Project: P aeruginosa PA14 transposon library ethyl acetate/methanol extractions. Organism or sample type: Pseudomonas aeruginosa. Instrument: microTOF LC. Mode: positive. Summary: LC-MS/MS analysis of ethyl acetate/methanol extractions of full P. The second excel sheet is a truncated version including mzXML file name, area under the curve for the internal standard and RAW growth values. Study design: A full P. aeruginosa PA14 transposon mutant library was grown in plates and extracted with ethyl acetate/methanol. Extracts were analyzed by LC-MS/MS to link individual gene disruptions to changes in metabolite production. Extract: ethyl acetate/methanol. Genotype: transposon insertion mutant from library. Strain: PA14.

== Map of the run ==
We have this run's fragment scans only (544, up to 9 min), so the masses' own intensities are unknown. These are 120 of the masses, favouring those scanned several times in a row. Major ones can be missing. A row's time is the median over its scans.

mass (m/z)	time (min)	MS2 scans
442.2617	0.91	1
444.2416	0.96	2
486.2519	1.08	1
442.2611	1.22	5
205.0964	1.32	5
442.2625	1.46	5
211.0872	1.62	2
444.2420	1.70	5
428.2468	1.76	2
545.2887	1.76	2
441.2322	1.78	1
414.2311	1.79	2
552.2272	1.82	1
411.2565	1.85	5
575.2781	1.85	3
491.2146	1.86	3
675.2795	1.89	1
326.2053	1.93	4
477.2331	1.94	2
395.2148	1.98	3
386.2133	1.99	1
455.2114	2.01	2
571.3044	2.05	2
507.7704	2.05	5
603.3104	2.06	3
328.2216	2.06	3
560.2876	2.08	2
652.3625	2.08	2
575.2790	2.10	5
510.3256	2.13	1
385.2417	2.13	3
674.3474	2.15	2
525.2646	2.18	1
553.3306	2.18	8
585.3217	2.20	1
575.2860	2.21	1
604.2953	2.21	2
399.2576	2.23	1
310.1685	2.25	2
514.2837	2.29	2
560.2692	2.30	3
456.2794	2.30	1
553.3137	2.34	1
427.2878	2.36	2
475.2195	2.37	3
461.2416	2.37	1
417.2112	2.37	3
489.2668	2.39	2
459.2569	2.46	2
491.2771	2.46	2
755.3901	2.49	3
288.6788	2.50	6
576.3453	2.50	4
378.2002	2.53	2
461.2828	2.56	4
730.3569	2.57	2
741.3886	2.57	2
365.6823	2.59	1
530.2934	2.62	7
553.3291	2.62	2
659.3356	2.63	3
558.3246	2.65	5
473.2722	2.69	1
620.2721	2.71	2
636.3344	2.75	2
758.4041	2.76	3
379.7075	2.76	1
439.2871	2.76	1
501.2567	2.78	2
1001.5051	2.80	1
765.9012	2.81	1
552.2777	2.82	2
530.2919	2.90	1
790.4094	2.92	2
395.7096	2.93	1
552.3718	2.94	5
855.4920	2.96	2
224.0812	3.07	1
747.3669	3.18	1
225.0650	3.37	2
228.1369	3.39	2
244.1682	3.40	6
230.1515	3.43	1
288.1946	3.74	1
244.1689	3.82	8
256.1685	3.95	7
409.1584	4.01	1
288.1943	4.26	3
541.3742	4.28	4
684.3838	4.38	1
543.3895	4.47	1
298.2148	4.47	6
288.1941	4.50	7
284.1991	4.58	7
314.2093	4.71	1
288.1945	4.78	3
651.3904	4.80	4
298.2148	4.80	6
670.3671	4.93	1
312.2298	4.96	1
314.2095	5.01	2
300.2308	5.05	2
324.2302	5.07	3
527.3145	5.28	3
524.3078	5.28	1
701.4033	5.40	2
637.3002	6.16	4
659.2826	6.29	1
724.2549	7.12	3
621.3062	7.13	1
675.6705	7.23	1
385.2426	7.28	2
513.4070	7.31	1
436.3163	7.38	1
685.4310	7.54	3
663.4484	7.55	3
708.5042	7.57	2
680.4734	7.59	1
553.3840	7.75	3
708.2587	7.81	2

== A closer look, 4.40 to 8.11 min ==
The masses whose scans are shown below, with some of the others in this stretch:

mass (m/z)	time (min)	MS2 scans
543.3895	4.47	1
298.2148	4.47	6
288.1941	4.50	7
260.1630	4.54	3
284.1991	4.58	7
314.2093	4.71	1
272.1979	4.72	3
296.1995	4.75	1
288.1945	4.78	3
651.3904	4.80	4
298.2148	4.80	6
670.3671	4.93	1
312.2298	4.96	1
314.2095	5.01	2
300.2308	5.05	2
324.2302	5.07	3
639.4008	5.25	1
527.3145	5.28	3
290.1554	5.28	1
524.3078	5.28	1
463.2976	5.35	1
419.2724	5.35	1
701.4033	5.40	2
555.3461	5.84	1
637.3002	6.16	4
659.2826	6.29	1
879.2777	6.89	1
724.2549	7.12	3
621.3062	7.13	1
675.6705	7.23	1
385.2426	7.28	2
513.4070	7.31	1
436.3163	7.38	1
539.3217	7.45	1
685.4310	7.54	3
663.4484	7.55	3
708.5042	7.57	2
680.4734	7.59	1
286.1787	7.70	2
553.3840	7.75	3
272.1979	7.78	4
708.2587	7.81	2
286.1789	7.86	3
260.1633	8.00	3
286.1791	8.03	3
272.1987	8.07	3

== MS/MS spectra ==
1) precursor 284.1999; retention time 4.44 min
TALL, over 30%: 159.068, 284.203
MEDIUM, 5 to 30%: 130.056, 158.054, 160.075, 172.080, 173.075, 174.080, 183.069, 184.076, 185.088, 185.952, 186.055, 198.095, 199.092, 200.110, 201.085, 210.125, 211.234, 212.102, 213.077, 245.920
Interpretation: Best ion formula, uncertain: C19H26NO+. A better scan would help confirm this. Confidence 0.86.
Peak assignments:
160.075 C10H10NO+ loss of C9H16
184.076 C12H10NO+ loss of C7H16
284.203 C19H26NO+ precursor

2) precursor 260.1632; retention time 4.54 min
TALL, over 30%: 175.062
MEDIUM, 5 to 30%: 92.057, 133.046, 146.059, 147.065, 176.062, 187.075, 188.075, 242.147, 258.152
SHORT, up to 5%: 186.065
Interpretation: Ion C16H22NO2+, likely [M+H]+ of C16H21NO2; structure open. Confidence 0.76.
Ranked candidates for C16H21NO2 [M+H]+:
2-heptyl-3-hydroxy-4(1H)-Quinolone, CCCCCCCc1nc2ccccc2c(O)c1O (0.18)
none of these (0.82)
Peak assignments:
146.059 C9H8NO+ loss of C7H14O
187.075 C12H11O2+ loss of C4H11N

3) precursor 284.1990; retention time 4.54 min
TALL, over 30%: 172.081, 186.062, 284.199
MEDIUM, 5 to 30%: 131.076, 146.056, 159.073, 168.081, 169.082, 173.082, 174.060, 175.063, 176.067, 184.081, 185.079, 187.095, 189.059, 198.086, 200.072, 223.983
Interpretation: Best ion formula, uncertain: C19H26NO+. A better scan would help confirm this. Some main peaks are unassigned, so the spectrum may be mixed.

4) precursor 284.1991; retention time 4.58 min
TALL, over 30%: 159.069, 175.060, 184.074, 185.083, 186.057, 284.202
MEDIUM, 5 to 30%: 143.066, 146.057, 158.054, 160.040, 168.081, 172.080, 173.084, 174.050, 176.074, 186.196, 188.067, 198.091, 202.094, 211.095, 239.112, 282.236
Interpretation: Probably not a sample metabolite as such: calcium adduct ion, CaC13H30N3O+. Confidence 0.91.

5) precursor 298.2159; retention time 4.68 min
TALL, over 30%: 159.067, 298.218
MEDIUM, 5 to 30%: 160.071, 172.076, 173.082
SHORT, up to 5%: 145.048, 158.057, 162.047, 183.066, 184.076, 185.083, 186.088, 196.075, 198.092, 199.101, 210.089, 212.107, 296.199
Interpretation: [M+H]+ of C20H27NO; a weak lead is CCCCCCCCC=CCc1cc(=O)c2ccccc2[nH]1 or something close to it. Confidence 0.52.
Peak assignments:
172.076 C11H10NO+ loss of C9H18
184.076 C12H10NO+ loss of C8H18
198.092 C13H12NO+ loss of C7H16
298.218 C20H28NO+ precursor

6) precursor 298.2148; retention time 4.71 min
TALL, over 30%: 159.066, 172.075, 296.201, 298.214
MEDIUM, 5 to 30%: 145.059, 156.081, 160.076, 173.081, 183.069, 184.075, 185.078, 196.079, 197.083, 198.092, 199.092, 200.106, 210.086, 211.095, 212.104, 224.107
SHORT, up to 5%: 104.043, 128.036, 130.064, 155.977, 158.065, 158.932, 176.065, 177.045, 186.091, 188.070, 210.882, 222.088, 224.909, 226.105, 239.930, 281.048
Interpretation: Ion C20H28NO+, likely [M+H]+ of C20H27NO; structure open. Confidence 0.97.
Peak assignments:
130.064 C9H8N+ loss of C11H20O
156.081 C11H10N+ loss of C9H18O
160.076 C10H10NO+ loss of C10H18
172.075 C11H10NO+ loss of C9H18
184.075 C12H10NO+ loss of C8H18
186.091 C12H12NO+ loss of C8H16
198.092 C13H12NO+ loss of C7H16
200.106 C13H14NO+ loss of C7H14
212.104 C14H14NO+ loss of C6H14
298.214 C20H28NO+ precursor

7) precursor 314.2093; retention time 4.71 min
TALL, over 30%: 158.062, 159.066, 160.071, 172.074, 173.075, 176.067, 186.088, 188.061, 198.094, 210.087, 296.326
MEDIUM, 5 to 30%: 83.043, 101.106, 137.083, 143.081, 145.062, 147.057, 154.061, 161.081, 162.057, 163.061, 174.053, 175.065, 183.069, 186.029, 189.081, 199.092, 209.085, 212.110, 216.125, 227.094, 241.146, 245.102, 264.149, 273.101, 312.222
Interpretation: Best ion formula, uncertain: C20H28NO2+.

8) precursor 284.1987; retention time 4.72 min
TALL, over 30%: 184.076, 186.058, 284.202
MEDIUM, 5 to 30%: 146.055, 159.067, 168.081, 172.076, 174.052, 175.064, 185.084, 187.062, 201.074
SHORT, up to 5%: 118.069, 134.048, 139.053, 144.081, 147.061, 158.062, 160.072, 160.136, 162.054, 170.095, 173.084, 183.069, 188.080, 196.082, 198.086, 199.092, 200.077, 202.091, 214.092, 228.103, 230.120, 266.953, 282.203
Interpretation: Probably not a sample metabolite as such: calcium adduct ion, CaC13H30N3O+. Confidence 0.91.

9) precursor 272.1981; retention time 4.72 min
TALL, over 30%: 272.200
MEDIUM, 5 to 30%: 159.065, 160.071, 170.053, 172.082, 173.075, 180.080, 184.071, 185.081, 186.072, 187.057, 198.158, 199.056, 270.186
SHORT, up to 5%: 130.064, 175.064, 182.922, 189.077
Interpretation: Probably not a sample metabolite as such: magnesium adduct ion, MgC13H27N3Na+. A better scan would help confirm this. Confidence 0.67.

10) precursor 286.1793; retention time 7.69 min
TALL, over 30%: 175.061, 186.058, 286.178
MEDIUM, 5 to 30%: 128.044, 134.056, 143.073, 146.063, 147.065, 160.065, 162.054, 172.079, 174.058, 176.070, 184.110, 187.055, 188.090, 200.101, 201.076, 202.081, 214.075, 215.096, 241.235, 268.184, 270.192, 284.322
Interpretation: Best ion formula, uncertain: C18H24NO2+. A better scan would help confirm this.

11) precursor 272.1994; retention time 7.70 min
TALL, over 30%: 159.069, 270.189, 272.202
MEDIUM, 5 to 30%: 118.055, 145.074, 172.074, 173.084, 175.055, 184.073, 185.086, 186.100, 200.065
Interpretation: Best ion formula, uncertain: C18H26NO+. A better scan would help confirm this.

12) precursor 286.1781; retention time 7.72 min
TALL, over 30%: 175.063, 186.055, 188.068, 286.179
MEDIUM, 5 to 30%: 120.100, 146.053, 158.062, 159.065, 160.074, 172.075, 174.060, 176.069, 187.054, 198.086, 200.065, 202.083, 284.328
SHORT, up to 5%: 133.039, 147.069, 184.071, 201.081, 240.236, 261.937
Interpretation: Ion C18H24NO2+, likely [M+H]+ of C18H23NO2; structure open.

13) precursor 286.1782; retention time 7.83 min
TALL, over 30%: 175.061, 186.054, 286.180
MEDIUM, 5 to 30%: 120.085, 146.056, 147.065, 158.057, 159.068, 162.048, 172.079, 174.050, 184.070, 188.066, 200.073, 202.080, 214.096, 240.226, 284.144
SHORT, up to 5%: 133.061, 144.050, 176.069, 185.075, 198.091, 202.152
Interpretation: Best ion formula, uncertain: C18H24NO2+. A better scan would help confirm this.

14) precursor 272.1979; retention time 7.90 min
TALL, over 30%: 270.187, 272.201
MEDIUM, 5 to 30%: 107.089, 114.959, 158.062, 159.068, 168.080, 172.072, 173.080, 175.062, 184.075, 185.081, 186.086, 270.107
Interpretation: Probably not a sample metabolite as such: magnesium adduct ion, MgC13H27N3Na+. A better scan would help confirm this. Confidence 0.58.

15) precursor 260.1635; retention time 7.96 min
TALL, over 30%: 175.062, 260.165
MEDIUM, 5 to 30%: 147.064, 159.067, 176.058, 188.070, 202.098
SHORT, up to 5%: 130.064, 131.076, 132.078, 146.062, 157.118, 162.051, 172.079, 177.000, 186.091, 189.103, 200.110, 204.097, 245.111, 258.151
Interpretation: [M+H]+ of C16H21NO2; best candidate, uncertain: 2-heptyl-3-hydroxy-4(1H)-Quinolone, CCCCCCCc1nc2ccccc2c(O)c1O. Confidence 0.52.
Ranked candidates for C16H21NO2 [M+H]+:
2-heptyl-3-hydroxy-4(1H)-Quinolone, CCCCCCCc1nc2ccccc2c(O)c1O (0.52)
none of these (0.48)
Peak assignments:
130.064 C9H8N+ loss of C7H14O2
146.062 C9H8NO+ loss of C7H14O
186.091 C12H12NO+ loss of C4H10O
188.070 C11H10NO2+ loss of C5H12
260.165 C16H22NO2+ precursor

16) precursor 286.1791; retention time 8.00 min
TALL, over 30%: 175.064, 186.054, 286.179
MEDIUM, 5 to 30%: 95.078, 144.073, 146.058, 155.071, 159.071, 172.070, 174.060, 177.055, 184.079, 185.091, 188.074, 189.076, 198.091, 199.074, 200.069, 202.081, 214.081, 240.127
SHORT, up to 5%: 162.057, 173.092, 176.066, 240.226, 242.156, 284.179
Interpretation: Ion C18H24NO2+, likely [M+H]+ of C18H23NO2; structure open.

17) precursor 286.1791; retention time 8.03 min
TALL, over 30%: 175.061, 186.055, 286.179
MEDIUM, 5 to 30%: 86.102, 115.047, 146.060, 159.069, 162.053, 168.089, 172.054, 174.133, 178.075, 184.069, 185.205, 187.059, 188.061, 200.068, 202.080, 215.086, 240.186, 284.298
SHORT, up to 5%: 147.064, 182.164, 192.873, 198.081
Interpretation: Ion C18H24NO2+, likely [M+H]+ of C18H23NO2; structure open. Confidence 0.87.
Ranked candidates for C18H23NO2 [M+H]+:
1-hydroxy-2-(non-1-en-1-yl)quinolin-4-one, CCCCCCCC=Cc1cc(=O)c2ccccc2n1O (0.31)
CCCCCCCC=Cc1[nH]c2ccccc2c(=O)c1O (in silico) (0.12)
none of these (0.57)
Peak assignments:
146.060 C9H8NO+ loss of C9H16O
162.053 C9H8NO2+ loss of C9H16
186.055 C11H8NO2+ loss of C7H16
286.179 C18H24NO2+ precursor

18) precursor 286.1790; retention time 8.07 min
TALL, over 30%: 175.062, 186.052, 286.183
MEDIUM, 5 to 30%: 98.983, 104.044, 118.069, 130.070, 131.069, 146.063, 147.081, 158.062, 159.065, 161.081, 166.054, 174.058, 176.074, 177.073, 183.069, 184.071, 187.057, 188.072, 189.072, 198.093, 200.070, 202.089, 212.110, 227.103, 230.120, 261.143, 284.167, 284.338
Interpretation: Ion C18H24NO2+, likely [M+H]+ of C18H23NO2; structure open.

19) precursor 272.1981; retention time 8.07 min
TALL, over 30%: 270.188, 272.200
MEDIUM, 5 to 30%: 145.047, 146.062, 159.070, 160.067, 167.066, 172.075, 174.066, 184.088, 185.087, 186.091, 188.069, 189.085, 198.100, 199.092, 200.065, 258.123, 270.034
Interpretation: Probably not a sample metabolite as such: magnesium adduct ion, MgC13H27N3Na+. A better scan would help confirm this. Confidence 0.69.

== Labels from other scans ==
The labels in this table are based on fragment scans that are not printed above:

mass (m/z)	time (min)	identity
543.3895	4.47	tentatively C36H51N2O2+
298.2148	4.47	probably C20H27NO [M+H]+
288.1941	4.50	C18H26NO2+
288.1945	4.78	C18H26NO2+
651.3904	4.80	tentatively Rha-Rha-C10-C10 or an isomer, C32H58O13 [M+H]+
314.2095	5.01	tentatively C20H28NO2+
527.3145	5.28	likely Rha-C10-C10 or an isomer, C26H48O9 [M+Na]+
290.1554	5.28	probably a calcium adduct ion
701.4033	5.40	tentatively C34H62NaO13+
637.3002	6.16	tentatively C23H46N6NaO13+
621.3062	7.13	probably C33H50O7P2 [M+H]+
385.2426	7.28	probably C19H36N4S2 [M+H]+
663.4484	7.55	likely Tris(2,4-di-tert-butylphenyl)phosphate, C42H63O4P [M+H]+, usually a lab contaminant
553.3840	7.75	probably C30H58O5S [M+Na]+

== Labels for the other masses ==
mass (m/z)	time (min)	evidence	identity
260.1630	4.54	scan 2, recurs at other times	probably C16H21NO2 [M+H]+ (perhaps background, or a peak's tail)
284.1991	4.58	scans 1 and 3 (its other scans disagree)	tentatively C19H26NO+
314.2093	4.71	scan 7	tentatively C20H28NO2+
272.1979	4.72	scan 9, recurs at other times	probably a magnesium adduct ion (perhaps background, or a peak's tail)
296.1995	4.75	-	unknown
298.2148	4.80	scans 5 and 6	tentatively CCCCCCCCC=CCc1cc(=O)c2ccccc2[nH]1 or an isomer, C20H27NO [M+H]+
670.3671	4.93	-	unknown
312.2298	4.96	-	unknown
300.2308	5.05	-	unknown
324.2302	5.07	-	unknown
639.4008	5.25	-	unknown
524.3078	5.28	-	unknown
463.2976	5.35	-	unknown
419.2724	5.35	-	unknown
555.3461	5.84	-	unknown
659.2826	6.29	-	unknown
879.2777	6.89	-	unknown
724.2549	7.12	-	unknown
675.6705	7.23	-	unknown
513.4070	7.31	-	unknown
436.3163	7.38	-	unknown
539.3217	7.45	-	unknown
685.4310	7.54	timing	probably [M+Na]+ of the molecule that gives 663.4484 (likely Tris(2,4-di-tert-butylphenyl)phosphate), usually a lab contaminant
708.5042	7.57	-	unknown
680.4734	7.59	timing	probably [M+NH4]+ of the molecule that gives 663.4484 (likely Tris(2,4-di-tert-butylphenyl)phosphate), usually a lab contaminant
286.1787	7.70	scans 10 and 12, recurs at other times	probably C18H23NO2 [M+H]+ (perhaps background, or a peak's tail)
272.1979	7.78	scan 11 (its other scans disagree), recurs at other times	tentatively C18H26NO+ (perhaps background, or a peak's tail)
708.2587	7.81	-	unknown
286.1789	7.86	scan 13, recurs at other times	tentatively C18H24NO2+ (perhaps background, or a peak's tail)
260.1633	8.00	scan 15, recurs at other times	tentatively 2-heptyl-3-hydroxy-4(1H)-Quinolone, C16H21NO2 [M+H]+ (perhaps background, or a peak's tail)
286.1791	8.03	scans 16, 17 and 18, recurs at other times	probably C18H23NO2 [M+H]+ (perhaps background, or a peak's tail)
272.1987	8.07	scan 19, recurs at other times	probably a magnesium adduct ion (perhaps background, or a peak's tail)

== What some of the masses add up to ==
- At 7.55 min, 3 masses probably come from one molecule, likely Tris(2,4-di-tert-butylphenyl)phosphate (C42H63O4P), usually a lab contaminant: 663.4484 [M+H]+, 685.4310 [M+Na]+ and 680.4734 [M+NH4]+.